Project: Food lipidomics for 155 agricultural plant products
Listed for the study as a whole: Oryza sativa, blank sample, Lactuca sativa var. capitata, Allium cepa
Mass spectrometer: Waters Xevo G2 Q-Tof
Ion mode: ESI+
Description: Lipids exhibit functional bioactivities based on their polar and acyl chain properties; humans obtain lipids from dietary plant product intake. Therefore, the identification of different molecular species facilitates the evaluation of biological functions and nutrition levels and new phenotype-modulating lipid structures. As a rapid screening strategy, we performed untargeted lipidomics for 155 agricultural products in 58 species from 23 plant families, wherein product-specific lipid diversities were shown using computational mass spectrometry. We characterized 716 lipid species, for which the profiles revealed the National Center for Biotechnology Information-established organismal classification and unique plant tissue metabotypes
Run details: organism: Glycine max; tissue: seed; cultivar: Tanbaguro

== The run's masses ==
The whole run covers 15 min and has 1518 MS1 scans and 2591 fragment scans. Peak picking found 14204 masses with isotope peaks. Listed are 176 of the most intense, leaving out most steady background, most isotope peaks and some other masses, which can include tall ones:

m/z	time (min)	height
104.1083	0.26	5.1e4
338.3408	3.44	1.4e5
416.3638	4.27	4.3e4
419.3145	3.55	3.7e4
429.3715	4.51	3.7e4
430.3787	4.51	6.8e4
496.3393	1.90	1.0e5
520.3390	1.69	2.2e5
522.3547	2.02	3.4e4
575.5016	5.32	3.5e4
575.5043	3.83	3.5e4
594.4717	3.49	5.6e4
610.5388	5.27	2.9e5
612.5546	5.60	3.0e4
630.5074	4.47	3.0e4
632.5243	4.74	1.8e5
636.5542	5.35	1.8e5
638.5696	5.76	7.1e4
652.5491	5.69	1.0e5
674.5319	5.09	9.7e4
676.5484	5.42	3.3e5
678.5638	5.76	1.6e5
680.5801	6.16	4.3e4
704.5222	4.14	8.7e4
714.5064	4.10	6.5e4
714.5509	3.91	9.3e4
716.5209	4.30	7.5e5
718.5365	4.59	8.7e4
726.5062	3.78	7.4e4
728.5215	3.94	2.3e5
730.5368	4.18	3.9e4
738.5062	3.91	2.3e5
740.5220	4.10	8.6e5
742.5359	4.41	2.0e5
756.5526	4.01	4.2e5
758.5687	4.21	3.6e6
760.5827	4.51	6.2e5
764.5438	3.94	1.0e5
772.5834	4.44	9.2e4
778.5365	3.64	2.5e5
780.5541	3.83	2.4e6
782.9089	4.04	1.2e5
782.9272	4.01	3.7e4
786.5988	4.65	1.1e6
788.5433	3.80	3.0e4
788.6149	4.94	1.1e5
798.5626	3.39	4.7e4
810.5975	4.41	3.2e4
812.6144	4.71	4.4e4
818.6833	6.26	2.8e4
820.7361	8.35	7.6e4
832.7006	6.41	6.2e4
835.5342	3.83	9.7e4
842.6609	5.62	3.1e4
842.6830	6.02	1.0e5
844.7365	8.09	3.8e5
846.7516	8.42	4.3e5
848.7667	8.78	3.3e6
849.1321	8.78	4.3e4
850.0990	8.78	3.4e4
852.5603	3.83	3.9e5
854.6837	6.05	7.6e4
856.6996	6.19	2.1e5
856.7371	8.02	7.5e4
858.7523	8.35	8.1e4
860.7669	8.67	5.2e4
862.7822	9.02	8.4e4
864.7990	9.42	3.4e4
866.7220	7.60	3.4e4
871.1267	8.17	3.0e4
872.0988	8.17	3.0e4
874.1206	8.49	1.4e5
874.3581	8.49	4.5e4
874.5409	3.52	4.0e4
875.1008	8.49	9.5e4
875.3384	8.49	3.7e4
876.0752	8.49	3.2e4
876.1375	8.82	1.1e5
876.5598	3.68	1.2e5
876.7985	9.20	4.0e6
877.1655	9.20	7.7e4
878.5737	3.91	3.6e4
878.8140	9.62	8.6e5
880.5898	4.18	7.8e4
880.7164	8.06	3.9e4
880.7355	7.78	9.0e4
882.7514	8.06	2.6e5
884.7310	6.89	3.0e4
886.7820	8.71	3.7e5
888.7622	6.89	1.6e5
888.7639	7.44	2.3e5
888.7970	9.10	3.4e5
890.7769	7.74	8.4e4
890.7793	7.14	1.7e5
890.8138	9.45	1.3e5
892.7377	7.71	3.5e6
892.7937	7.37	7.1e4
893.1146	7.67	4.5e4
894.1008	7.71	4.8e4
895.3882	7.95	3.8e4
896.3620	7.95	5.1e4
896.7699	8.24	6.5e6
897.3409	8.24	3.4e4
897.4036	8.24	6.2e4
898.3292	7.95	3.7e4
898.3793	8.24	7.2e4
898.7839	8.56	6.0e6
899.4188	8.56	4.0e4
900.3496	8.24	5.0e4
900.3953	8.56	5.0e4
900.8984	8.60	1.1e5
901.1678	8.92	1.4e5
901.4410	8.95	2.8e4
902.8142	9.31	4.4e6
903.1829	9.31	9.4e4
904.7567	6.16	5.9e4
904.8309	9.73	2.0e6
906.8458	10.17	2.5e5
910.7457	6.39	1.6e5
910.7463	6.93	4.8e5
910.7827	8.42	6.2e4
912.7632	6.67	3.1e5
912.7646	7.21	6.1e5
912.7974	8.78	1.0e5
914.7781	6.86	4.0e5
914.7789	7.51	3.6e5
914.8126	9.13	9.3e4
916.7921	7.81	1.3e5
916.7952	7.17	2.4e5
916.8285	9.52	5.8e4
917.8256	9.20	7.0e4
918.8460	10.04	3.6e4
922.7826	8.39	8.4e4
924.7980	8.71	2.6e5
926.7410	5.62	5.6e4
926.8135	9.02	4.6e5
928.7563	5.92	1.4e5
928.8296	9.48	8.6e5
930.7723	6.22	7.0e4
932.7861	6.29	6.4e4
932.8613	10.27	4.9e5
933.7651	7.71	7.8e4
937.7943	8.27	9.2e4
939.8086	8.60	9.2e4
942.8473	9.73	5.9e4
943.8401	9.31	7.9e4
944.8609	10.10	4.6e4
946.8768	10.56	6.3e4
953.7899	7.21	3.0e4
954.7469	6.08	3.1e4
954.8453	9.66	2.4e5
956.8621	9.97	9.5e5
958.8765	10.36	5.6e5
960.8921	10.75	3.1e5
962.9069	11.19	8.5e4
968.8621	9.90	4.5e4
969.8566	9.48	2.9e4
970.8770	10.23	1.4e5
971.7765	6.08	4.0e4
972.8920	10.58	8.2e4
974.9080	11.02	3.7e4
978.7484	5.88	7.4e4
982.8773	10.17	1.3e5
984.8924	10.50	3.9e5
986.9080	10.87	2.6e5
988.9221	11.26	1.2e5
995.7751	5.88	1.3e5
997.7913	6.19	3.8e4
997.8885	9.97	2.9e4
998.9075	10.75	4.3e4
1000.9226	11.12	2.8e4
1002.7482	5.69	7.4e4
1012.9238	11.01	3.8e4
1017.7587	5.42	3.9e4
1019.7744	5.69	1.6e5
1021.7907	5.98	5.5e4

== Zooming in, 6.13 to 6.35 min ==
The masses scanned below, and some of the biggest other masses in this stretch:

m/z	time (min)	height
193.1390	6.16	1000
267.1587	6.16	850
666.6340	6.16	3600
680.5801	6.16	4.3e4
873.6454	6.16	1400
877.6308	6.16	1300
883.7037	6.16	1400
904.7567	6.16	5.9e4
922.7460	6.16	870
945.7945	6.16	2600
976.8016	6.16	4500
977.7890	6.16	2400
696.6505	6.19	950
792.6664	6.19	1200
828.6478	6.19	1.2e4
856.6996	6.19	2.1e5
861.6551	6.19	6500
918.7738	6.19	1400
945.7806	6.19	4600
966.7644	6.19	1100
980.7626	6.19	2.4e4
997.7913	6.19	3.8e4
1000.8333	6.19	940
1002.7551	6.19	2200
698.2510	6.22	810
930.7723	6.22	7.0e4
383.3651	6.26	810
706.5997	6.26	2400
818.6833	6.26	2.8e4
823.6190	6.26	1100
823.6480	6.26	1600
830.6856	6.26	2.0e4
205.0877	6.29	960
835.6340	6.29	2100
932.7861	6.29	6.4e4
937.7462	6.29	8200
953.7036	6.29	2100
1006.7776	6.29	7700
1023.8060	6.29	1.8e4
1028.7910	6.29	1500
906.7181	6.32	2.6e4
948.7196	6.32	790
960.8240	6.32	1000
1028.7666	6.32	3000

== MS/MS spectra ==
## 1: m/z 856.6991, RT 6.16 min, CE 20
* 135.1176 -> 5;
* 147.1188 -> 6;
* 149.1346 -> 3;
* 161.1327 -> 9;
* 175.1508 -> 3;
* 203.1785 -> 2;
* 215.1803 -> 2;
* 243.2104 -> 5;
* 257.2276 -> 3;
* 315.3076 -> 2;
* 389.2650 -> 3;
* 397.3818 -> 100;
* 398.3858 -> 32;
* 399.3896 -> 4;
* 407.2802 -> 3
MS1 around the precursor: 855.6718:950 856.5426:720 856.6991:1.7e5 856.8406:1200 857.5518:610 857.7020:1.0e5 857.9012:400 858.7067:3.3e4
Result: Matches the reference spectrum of *OCC1OC(OC2CCC3(C)C(=CCC4C3CCC3(C)C(C(C)CCC(CC)C(C)C)CCC43)C2)C(O)C(O)C1O with * = one 18:2 acyl chain: C53H90O7, ion [M+NH4]+. Double-bond position and branching are not determined.
Peak formulas, by exact mass:
- 135.1176: C10H15+
- 161.1327: C12H17+
- 203.1785: C15H23+
- 243.2104: C18H27+
- 397.3818: C29H49+

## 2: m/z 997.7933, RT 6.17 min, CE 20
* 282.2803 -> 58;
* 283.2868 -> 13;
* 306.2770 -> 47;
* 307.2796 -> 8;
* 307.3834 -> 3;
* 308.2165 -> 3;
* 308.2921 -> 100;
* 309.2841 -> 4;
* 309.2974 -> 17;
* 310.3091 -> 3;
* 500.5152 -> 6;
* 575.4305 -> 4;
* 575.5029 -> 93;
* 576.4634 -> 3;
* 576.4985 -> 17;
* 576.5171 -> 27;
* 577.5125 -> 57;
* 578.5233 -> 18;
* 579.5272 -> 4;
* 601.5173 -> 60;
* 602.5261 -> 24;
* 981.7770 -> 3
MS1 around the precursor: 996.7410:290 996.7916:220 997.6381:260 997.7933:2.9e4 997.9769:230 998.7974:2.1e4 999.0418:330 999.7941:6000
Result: Ion formula probably C57H110N2O9P+. This ion alone may not settle the call. Estimated probability 0.85.
Peak formulas, by exact mass:
- 282.2803: C18H36NO+
- 576.4985: C36H66NO4+
- 576.5171: C33H70NO6+
- 602.5261: C35H73NO4P+

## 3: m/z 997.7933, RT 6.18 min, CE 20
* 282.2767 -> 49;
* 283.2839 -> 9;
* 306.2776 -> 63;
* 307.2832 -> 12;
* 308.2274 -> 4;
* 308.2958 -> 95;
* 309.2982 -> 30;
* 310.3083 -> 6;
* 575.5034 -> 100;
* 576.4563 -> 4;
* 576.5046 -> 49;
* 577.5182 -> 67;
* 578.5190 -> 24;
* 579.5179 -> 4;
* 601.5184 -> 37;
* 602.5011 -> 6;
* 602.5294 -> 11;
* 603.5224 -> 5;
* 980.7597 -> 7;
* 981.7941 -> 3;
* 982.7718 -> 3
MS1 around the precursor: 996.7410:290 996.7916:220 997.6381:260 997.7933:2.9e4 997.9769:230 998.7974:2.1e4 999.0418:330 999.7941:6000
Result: Tentatively CCCC=CCC=CCCCCCCCC(=O)OC(COC(=O)CCCCCCCCCCCCCCCCC)COP(=O)(O)OCCNC(=O)CCCCCCCCCC=CCCCCCC or a related isomer (C57H106NO9P, [M+NH4]+). This ion alone may not settle the call. Estimated probability 0.51.
Peak formulas, by exact mass:
- 306.2776: C20H36NO+
- 308.2958: C20H38NO+
- 602.5294: C35H73NO4P+

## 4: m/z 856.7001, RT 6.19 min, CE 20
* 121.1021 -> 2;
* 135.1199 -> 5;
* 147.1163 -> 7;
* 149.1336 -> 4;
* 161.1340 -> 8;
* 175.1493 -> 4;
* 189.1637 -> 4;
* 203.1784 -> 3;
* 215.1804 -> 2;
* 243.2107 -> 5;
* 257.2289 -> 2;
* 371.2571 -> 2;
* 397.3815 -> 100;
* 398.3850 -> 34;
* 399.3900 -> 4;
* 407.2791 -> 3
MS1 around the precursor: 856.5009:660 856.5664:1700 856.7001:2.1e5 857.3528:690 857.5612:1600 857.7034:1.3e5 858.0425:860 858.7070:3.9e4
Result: Tentatively CCCCCC=CCC=CCCCCCCCC(=O)OCC1OC(OC2CCC3(C)C(=CCC4C3CCC3(C)C(C(C)CCC(CC)C(C)C)CCC43)C2)C(O)C(O)C1O or a related isomer (C53H90O7, [M+NH4]+). Estimated probability 0.63.
Peak formulas, by exact mass:
- 147.1163: C11H15+
- 243.2107: C18H27+
- 397.3815: C29H49+

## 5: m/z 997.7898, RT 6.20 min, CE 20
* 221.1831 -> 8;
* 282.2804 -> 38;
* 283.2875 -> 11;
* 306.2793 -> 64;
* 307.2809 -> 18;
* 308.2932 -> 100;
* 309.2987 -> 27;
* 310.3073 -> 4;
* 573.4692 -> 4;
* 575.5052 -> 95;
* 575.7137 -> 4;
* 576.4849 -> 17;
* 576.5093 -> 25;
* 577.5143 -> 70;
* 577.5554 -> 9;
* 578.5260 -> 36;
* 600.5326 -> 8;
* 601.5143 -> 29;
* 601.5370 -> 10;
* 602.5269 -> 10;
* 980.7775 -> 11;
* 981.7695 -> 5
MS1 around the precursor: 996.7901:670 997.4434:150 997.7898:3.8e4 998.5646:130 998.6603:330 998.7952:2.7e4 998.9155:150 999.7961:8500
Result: Tentatively CCCC=CCC=CCCCCCCCC(=O)OC(COC(=O)CCCCCCCCCCCCCCCCC)COP(=O)(O)OCCNC(=O)CCCCCCCCCC=CCCCCCC or a related isomer (C57H106NO9P, [M+NH4]+). This ion alone may not settle the call. Estimated probability 0.51.
Peak formulas, by exact mass:
- 282.2804: C18H36NO+
- 306.2793: C20H36NO+
- 308.2932: C20H38NO+
- 578.5260: C33H73NO4P+
- 601.5370: C36H73O6+
- 602.5269: C35H73NO4P+
- 981.7695: C56H106N2O9P+ (CH4 lost)

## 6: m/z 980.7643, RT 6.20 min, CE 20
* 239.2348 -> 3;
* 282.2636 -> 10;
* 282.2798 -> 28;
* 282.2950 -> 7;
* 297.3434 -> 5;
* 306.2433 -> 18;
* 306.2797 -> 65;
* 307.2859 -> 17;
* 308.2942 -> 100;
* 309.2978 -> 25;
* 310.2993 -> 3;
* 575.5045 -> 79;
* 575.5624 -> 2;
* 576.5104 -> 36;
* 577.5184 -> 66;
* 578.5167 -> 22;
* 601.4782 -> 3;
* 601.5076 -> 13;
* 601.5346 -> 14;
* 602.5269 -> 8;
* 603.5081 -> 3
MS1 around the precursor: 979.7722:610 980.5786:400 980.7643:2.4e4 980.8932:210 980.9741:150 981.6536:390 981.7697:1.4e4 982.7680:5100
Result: Appears at about the same time as scan 3, and together they fit one molecule, C57H106NO9P, as [M+NH4]+ there and [M+H]+ here. So this ion is probably C57H107NO9P+.
Structure candidates for C57H106NO9P [M+H]+, most likely first:
- CCCCCC=CCC=CCCCCCCCC(=O)NCCOP(=O)(O)OCC(COC(=O)CCCCCCCCCCCCCCC)OC(=O)CCCCCCCC=CCCCCCCCC: 0.09
- CCCC=CCC=CCCCCCCCC(=O)OC(COC(=O)CCCCCCCCCCCCCCCCC)COP(=O)(O)OCCNC(=O)CCCCCCCCCC=CCCCCCC: 0.06
- none of these: 0.85
Peak formulas, by exact mass:
- 282.2798: C18H36NO+
- 306.2433: C19H32NO2+
- 306.2797: C20H36NO+
- 308.2942: C20H38NO+
- 575.5045: C37H67O4+
- 577.5184: C37H69O4+
- 578.5167: C36H68NO4+
- 602.5269: C35H73NO4P+

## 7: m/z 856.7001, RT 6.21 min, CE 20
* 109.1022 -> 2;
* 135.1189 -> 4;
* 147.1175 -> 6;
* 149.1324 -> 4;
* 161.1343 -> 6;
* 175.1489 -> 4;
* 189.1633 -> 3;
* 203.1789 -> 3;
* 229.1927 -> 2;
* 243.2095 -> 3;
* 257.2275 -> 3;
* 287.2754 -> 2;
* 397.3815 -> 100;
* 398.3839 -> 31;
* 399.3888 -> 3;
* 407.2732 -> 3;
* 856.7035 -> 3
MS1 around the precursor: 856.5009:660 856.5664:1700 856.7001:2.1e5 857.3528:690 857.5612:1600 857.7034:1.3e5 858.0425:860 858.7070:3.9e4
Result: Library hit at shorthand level: *OCC1OC(OC2CCC3(C)C(=CCC4C3CCC3(C)C(C(C)CCC(CC)C(C)C)CCC43)C2)C(O)C(O)C1O with * = one 18:2 acyl chain | C53H90O7 | [M+NH4]+.
Peak formulas, by exact mass:
- 109.1022: C8H13+
- 147.1175: C11H15+
- 149.1324: C11H17+
- 175.1489: C13H19+
- 189.1633: C14H21+
- 203.1789: C15H23+
- 243.2095: C18H27+
- 397.3815: C29H49+
- 407.2732: C31H35+
- 856.7035: C53H94NO7+ (precursor)

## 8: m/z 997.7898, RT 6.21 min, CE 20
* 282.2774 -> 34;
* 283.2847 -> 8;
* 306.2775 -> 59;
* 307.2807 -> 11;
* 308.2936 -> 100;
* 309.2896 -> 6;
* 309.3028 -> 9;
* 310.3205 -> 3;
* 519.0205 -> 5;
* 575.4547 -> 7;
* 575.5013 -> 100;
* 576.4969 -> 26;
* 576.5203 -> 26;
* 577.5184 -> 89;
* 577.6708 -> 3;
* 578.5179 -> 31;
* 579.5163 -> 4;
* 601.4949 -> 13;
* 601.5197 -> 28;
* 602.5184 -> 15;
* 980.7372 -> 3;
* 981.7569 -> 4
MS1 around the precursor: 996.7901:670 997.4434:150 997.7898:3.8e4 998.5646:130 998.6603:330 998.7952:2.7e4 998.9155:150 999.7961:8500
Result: Tentatively CCCC=CCC=CCCCCCCCC(=O)OC(COC(=O)CCCCCCCCCCCCCCCCC)COP(=O)(O)OCCNC(=O)CCCCCCCCCC=CCCCCCC or a related isomer (C57H106NO9P, [M+NH4]+). This ion alone may not settle the call. Estimated probability 0.51.
Peak formulas, by exact mass:
- 282.2774: C18H36NO+
- 306.2775: C20H36NO+
- 308.2936: C20H38NO+
- 309.2896: C19H37N2O+
- 576.4969: C36H66NO4+
- 576.5203: C33H70NO6+
- 981.7569: C56H106N2O9P+ (CH4 lost)

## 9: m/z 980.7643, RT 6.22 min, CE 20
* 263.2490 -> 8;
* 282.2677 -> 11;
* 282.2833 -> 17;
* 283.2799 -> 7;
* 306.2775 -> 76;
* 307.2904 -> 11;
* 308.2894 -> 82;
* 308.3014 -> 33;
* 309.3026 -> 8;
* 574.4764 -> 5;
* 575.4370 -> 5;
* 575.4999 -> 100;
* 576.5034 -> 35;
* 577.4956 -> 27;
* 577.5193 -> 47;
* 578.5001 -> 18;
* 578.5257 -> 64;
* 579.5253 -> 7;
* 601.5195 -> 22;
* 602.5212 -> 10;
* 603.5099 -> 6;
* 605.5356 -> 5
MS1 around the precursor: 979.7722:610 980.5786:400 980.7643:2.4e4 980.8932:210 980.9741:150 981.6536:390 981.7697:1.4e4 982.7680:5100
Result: Comes out with scan 3, and together they fit one molecule, C57H106NO9P, as [M+NH4]+ there and [M+H]+ here. That would make the ion C57H107NO9P+.
Structure candidates for C57H106NO9P [M+H]+, most likely first:
- CCCCCC=CCC=CCCCCCCCC(=O)NCCOP(=O)(O)OCC(COC(=O)CCCCCCCCCCCCCCC)OC(=O)CCCCCCCC=CCCCCCCCC: 0.09
- CCCC=CCC=CCCCCCCCC(=O)OC(COC(=O)CCCCCCCCCCCCCCCCC)COP(=O)(O)OCCNC(=O)CCCCCCCCCC=CCCCCCC: 0.06
- none of these: 0.85
Peak formulas, by exact mass:
- 306.2775: C20H36NO+
- 575.4999: C37H67O4+
- 577.4956: C33H70O5P+
- 577.5193: C37H69O4+
- 578.5257: C33H73NO4P+
- 601.5195: C39H69O4+
- 603.5099: C35H72O5P+

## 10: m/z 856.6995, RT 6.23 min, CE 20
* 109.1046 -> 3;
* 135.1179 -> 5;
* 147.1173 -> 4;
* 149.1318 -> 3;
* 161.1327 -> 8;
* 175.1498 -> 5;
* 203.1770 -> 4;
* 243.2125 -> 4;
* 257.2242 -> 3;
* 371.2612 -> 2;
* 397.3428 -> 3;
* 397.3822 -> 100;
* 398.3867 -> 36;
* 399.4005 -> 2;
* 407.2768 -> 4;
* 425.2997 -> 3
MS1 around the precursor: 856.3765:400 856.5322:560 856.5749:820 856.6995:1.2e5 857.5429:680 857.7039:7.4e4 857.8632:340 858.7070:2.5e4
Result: C53H90O7, seen as [M+NH4]+: *OCC1OC(OC2CCC3(C)C(=CCC4C3CCC3(C)C(C(C)CCC(CC)C(C)C)CCC43)C2)C(O)C(O)C1O with * = one 18:2 acyl chain.
Peak formulas, by exact mass:
- 135.1179: C10H15+
- 147.1173: C11H15+
- 149.1318: C11H17+
- 161.1327: C12H17+
- 397.3822: C29H49+
- 407.2768: C24H39O5+

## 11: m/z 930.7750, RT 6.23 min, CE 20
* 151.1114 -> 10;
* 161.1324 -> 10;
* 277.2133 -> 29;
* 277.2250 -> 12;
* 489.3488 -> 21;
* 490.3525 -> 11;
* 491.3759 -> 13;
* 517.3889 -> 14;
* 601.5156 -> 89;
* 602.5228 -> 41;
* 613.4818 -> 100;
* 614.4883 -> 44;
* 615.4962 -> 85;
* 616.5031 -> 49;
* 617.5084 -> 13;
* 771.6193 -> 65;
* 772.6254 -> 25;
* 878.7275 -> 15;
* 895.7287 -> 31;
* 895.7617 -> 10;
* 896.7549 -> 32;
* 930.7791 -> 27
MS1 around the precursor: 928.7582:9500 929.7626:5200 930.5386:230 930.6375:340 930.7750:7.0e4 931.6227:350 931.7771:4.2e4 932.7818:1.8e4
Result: Ion formula C57H104NO8+; adduct and structure open. Estimated probability 0.98. Class: Glycerolipids.
Peak formulas, by exact mass:
- 151.1114: C10H15O+
- 161.1324: C12H17+
- 489.3488: C37H45+
- 490.3525: C29H48NO5+
- 517.3889: C32H53O5+
- 601.5156: C39H69O4+
- 613.4818: C39H65O5+
- 614.4883: C39H66O5+•
- 615.4962: C39H67O5+
- 616.5031: C39H68O5+•
- 878.7275: C56H96NO6+
- 930.7791: C57H104NO8+ (precursor)

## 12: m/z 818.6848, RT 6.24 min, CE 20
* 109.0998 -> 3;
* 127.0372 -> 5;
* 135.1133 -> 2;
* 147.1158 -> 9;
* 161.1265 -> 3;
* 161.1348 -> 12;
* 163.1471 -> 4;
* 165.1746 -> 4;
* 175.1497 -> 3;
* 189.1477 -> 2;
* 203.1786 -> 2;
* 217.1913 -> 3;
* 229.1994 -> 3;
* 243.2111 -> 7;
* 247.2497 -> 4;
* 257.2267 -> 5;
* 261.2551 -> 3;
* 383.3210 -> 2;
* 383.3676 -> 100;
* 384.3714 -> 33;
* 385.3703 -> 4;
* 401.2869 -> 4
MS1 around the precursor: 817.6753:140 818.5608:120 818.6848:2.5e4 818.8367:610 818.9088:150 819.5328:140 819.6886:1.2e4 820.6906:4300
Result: Tentatively CCCCCCCCCCCCCCCC(=O)OCC1OC(OC2CCC3(C)C(=CCC4C3CCC3(C)C(C(C)CCC(C)C(C)C)CCC43)C2)C(O)C(O)C1O or a related isomer (C50H88O7, [M+NH4]+). Estimated probability 0.51. Class: Steroids and steroid derivatives. A better scan would help confirm this.
Peak formulas, by exact mass:
- 147.1158: C11H15+
- 243.2111: C18H27+
- 257.2267: C19H29+
- 383.3676: C28H47+

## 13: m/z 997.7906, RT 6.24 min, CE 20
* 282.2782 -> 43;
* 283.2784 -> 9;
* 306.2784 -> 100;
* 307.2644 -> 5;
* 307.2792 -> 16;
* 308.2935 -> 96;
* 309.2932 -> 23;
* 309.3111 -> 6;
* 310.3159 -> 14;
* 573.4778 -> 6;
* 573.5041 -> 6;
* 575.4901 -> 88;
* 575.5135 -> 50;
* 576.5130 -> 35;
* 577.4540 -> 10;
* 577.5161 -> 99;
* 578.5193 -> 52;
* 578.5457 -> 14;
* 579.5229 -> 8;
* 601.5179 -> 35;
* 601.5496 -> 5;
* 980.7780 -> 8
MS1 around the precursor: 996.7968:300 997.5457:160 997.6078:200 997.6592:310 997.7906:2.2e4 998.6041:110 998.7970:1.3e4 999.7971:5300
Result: Ion formula probably C57H110N2O9P+. Estimated probability 0.54.
Peak formulas, by exact mass:
- 282.2782: C18H36NO+
- 306.2784: C20H36NO+
- 307.2644: C20H35O2+
- 308.2935: C20H38NO+
- 576.5130: C33H71NO4P+

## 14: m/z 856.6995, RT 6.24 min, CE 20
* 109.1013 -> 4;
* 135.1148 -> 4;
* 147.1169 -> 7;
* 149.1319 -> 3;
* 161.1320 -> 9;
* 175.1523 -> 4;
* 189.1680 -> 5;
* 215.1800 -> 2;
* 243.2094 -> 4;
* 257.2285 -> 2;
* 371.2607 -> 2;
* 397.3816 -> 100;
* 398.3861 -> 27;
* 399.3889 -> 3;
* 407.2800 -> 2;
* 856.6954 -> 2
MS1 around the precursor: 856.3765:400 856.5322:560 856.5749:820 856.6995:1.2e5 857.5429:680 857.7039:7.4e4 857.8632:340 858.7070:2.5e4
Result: Level 3: C53H90O7 | [M+NH4]+ | *OCC1OC(OC2CCC3(C)C(=CCC4C3CCC3(C)C(C(C)CCC(CC)C(C)C)CCC43)C2)C(O)C(O)C1O with * = one 18:2 acyl chain or isomer. The chain is known only by its carbons and double bonds.
Peak formulas, by exact mass:
- 109.1013: C8H13+
- 147.1169: C11H15+
- 149.1319: C11H17+
- 161.1320: C12H17+
- 243.2094: C18H27+
- 397.3816: C29H49+
- 856.6954: C53H94NO7+ (precursor)

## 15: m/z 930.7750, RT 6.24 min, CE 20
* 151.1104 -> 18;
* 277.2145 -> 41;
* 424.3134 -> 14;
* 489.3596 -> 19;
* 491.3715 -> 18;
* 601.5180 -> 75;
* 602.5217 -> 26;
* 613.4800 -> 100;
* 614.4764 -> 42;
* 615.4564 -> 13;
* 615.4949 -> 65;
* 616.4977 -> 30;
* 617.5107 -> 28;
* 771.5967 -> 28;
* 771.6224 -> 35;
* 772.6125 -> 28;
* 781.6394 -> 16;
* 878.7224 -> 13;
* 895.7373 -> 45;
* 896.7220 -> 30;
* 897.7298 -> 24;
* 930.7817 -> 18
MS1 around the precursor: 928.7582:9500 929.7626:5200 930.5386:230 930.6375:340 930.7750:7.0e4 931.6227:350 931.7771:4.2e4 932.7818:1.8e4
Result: Ion formula C57H104NO8+; adduct and structure open. Estimated probability 0.98. Class: Glycerolipids.
Peak formulas, by exact mass:
- 277.2145: C18H29O2+
- 424.3134: C32H40+•
- 489.3596: C30H49O5+
- 491.3715: C30H51O5+
- 601.5180: C39H69O4+
- 613.4800: C39H65O5+
- 614.4764: C38H64NO5+
- 615.4949: C39H67O5+
- 617.5107: C39H69O5+
- 771.5967: C47H81NO7+•
- 772.6125: C47H82NO7+ (C10H22O lost)
- 781.6394: C46H87NO8+•
- 878.7224: C56H96NO6+
- 895.7373: C57H99O7+ (H2O + NH3 lost)
- 930.7817: C57H104NO8+ (precursor)

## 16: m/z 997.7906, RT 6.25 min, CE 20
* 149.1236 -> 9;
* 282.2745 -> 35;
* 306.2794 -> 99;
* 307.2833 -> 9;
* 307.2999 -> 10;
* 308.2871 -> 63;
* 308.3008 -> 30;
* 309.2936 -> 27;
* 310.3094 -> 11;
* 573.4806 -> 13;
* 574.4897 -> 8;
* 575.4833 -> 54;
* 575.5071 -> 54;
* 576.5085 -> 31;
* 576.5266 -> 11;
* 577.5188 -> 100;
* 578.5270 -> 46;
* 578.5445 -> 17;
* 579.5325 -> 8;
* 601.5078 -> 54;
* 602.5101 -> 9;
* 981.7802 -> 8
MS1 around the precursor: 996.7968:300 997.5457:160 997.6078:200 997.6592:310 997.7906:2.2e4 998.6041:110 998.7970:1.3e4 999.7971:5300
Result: Ion formula probably C57H110N2O9P+. Estimated probability 0.54.
Peak formulas, by exact mass:
- 306.2794: C20H36NO+
- 307.2999: C21H39O+
- 310.3094: C20H40NO+
- 578.5270: C33H73NO4P+

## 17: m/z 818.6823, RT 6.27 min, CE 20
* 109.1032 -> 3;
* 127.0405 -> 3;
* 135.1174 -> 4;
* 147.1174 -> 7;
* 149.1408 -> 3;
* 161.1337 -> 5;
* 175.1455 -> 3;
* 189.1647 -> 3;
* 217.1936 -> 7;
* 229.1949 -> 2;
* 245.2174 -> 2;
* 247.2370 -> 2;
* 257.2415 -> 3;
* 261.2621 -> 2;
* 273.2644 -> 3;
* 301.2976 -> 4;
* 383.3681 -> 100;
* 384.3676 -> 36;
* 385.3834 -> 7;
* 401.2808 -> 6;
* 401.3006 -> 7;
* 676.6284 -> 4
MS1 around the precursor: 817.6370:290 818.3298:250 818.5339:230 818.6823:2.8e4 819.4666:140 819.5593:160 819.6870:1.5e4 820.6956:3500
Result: Tentatively CCCCCCCCCCCCCCCC(=O)OCC1OC(OC2CCC3(C)C(=CCC4C3CCC3(C)C(C(C)CCC(C)C(C)C)CCC43)C2)C(O)C(O)C1O or a related isomer (C50H88O7, [M+NH4]+). Estimated probability 0.51. Class: Steroids and steroid derivatives. A better scan would help confirm this.
Peak formulas, by exact mass:
- 147.1174: C11H15+
- 383.3681: C28H47+
- 385.3834: C28H49+

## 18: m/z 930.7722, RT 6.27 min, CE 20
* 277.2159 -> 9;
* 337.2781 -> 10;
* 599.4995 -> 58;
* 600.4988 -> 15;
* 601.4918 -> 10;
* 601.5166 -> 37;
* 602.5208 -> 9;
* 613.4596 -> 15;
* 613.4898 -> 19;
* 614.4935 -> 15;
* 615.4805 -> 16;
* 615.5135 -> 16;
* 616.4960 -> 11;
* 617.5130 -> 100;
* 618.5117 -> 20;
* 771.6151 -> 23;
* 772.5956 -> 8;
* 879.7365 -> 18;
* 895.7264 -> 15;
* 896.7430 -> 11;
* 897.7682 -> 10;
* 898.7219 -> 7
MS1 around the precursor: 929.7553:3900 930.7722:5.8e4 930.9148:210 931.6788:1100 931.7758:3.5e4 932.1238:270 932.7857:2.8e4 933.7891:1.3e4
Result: Ion formula probably C57H104NO8+. Estimated probability 0.62.
Peak formulas, by exact mass:
- 277.2159: C18H29O2+
- 600.4988: C38H66NO4+
- 601.5166: C39H69O4+
- 614.4935: C39H66O5+•
- 615.4805: C35H67O8+
- 616.4960: C38H66NO5+
- 617.5130: C39H69O5+
- 618.5117: C38H68NO5+
- 771.6151: C48H83O7+ (C9H21NO lost)
- 879.7365: C56H97NO6+•
- 896.7430: C57H100O7+•

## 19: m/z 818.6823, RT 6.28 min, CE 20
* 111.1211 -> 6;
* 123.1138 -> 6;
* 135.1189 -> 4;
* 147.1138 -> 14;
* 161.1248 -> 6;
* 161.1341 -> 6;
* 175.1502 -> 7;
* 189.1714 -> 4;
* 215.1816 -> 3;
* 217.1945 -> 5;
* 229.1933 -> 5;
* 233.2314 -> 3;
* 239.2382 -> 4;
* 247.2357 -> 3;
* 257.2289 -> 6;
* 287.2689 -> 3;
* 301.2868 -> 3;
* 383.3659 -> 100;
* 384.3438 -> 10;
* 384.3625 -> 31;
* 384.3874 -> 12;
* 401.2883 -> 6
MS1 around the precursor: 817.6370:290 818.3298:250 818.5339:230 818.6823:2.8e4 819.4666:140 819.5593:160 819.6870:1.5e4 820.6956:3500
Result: Ion formula C50H92NO7+; adduct and structure open. Estimated probability 0.97. Class: Steroids and steroid derivatives. A better scan would help confirm this.
Peak formulas, by exact mass:
- 217.1945: C16H25+
- 239.2382: C16H31O+
- 383.3659: C28H47+
- 384.3625: C27H46N+
- 401.2883: C22H41O6+

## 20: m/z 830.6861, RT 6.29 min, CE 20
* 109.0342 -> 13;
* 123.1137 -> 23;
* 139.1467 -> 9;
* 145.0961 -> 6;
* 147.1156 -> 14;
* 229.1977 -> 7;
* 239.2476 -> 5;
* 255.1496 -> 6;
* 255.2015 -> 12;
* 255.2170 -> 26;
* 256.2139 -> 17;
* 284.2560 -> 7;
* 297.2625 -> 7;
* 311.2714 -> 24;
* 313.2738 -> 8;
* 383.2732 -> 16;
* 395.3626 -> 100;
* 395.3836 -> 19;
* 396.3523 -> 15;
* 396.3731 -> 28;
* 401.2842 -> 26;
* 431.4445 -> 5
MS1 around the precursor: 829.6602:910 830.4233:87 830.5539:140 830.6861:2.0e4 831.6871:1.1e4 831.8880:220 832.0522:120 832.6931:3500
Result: Ion formula C51H92NO7+; adduct and structure open. Some main peaks are unassigned, so the spectrum may be mixed.

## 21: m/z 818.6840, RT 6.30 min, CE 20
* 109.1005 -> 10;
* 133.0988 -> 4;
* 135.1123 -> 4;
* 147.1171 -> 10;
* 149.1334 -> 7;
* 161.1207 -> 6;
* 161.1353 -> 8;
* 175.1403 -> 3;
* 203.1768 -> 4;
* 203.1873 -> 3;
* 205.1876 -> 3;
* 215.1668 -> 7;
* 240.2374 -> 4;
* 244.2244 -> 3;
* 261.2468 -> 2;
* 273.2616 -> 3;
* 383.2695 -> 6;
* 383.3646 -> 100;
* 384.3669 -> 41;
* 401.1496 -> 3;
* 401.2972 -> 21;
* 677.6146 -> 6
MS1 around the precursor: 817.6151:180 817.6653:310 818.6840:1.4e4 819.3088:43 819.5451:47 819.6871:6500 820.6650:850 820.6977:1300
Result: Ion formula C50H92NO7+; adduct and structure open. A better scan would help confirm this.

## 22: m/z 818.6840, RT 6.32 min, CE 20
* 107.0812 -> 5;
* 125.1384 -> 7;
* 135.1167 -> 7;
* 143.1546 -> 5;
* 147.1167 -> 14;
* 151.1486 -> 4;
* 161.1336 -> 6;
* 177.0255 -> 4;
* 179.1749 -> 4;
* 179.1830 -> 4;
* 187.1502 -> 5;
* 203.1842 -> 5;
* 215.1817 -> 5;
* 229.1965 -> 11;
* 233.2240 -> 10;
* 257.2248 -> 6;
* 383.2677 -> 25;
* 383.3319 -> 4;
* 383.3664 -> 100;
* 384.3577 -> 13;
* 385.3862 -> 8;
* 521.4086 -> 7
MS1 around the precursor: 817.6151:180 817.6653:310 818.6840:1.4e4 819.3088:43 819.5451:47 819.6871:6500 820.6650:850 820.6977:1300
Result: Ion formula C50H92NO7+; adduct and structure open. Estimated probability 0.97. Class: Steroids and steroid derivatives.
Peak formulas, by exact mass:
- 135.1167: C10H15+
- 147.1167: C11H15+
- 229.1965: C17H25+
- 257.2248: C19H29+
- 383.2677: C21H37NO5+•
- 383.3664: C28H47+

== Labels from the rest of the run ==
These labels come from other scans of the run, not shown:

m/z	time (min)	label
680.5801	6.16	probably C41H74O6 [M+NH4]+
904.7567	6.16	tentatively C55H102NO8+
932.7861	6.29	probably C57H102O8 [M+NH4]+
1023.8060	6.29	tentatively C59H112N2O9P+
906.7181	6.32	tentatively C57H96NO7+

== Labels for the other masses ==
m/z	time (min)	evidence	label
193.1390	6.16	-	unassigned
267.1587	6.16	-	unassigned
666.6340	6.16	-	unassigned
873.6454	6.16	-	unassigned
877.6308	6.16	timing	probably [M+K]+ of the molecule that gives 856.6996 (C53H90O7)
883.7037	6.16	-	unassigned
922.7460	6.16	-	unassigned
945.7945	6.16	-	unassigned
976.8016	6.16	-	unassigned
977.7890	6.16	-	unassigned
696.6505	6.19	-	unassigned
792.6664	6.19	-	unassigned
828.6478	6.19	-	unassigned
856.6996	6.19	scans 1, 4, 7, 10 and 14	tentatively CCCCCC=CCC=CCCCCCCCC(=O)OCC1OC(OC2CCC3(C)C(=CCC4C3CCC3(C)C(C(C)CCC(CC)C(C)C)CCC43)C2)C(O)C(O)C1O or an isomer, C53H90O7 [M+NH4]+
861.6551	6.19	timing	probably [M+Na]+ of the molecule that gives 856.6996 (C53H90O7)
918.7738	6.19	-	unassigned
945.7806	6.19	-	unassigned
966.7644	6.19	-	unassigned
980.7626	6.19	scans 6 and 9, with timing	probably [M+H]+ of the molecule that gives 997.7913 (C57H106NO9P)
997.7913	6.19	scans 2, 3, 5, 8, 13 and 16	tentatively CCCC=CCC=CCCCCCCCC(=O)OC(COC(=O)CCCCCCCCCCCCCCCCC)COP(=O)(O)OCCNC(=O)CCCCCCCCCC=CCCCCCC or an isomer, C57H106NO9P [M+NH4]+
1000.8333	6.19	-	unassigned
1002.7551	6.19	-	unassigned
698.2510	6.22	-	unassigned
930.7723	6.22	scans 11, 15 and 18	C57H104NO8+
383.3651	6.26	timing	probably an in-source fragment of the molecule that gives 818.6833 (C50H88O7)
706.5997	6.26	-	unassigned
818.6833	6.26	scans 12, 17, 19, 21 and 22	tentatively CCCCCCCCCCCCCCCC(=O)OCC1OC(OC2CCC3(C)C(=CCC4C3CCC3(C)C(C(C)CCC(C)C(C)C)CCC43)C2)C(O)C(O)C1O or an isomer, C50H88O7 [M+NH4]+
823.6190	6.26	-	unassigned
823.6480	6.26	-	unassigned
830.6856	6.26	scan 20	probably C51H92NO7+ (the spectrum may be mixed)
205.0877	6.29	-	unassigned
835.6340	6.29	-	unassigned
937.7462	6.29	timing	probably [M+Na]+ of the molecule that gives 932.7861 (C57H102O8)
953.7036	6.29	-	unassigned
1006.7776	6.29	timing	probably [M+H]+ of the molecule that gives 1023.8060 (tentatively C59H108NO9P)
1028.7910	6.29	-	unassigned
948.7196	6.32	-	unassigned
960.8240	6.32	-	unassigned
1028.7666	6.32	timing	probably [M+Na]+ of the molecule that gives 1023.8060 (tentatively C59H108NO9P)

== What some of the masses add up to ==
- At 6.19 min, 3 masses probably come from one molecule, tentatively CCCCCC=CCC=CCCCCCCCC(=O)OCC1OC(OC2CCC3(C)C(=CCC4C3CCC3(C)C(C(C)CCC(CC)C(C)C)CCC43)C2)C(O)C(O)C1O or an isomer (C53H90O7): 856.6996 [M+NH4]+, 861.6551 [M+Na]+ and 877.6308 [M+K]+.
- At 6.19 min, 2 masses probably come from one molecule, tentatively CCCC=CCC=CCCCCCCCC(=O)OC(COC(=O)CCCCCCCCCCCCCCCCC)COP(=O)(O)OCCNC(=O)CCCCCCCCCC=CCCCCCC or an isomer (C57H106NO9P): 997.7913 [M+NH4]+ and 980.7626 [M+H]+.
- At 6.26 min, 2 masses probably come from one molecule, tentatively CCCCCCCCCCCCCCCC(=O)OCC1OC(OC2CCC3(C)C(=CCC4C3CCC3(C)C(C(C)CCC(C)C(C)C)CCC43)C2)C(O)C(O)C1O or an isomer (C50H88O7): 818.6833 [M+NH4]+ and 383.3651 fragment.
- At 6.29 min, 2 masses probably come from one molecule, C57H102O8: 932.7861 [M+NH4]+ and 937.7462 [M+Na]+.
- At 6.29 min, 3 masses probably come from one molecule, C59H108NO9P: 1023.8060 [M+NH4]+, 1006.7776 [M+H]+ and 1028.7666 [M+Na]+.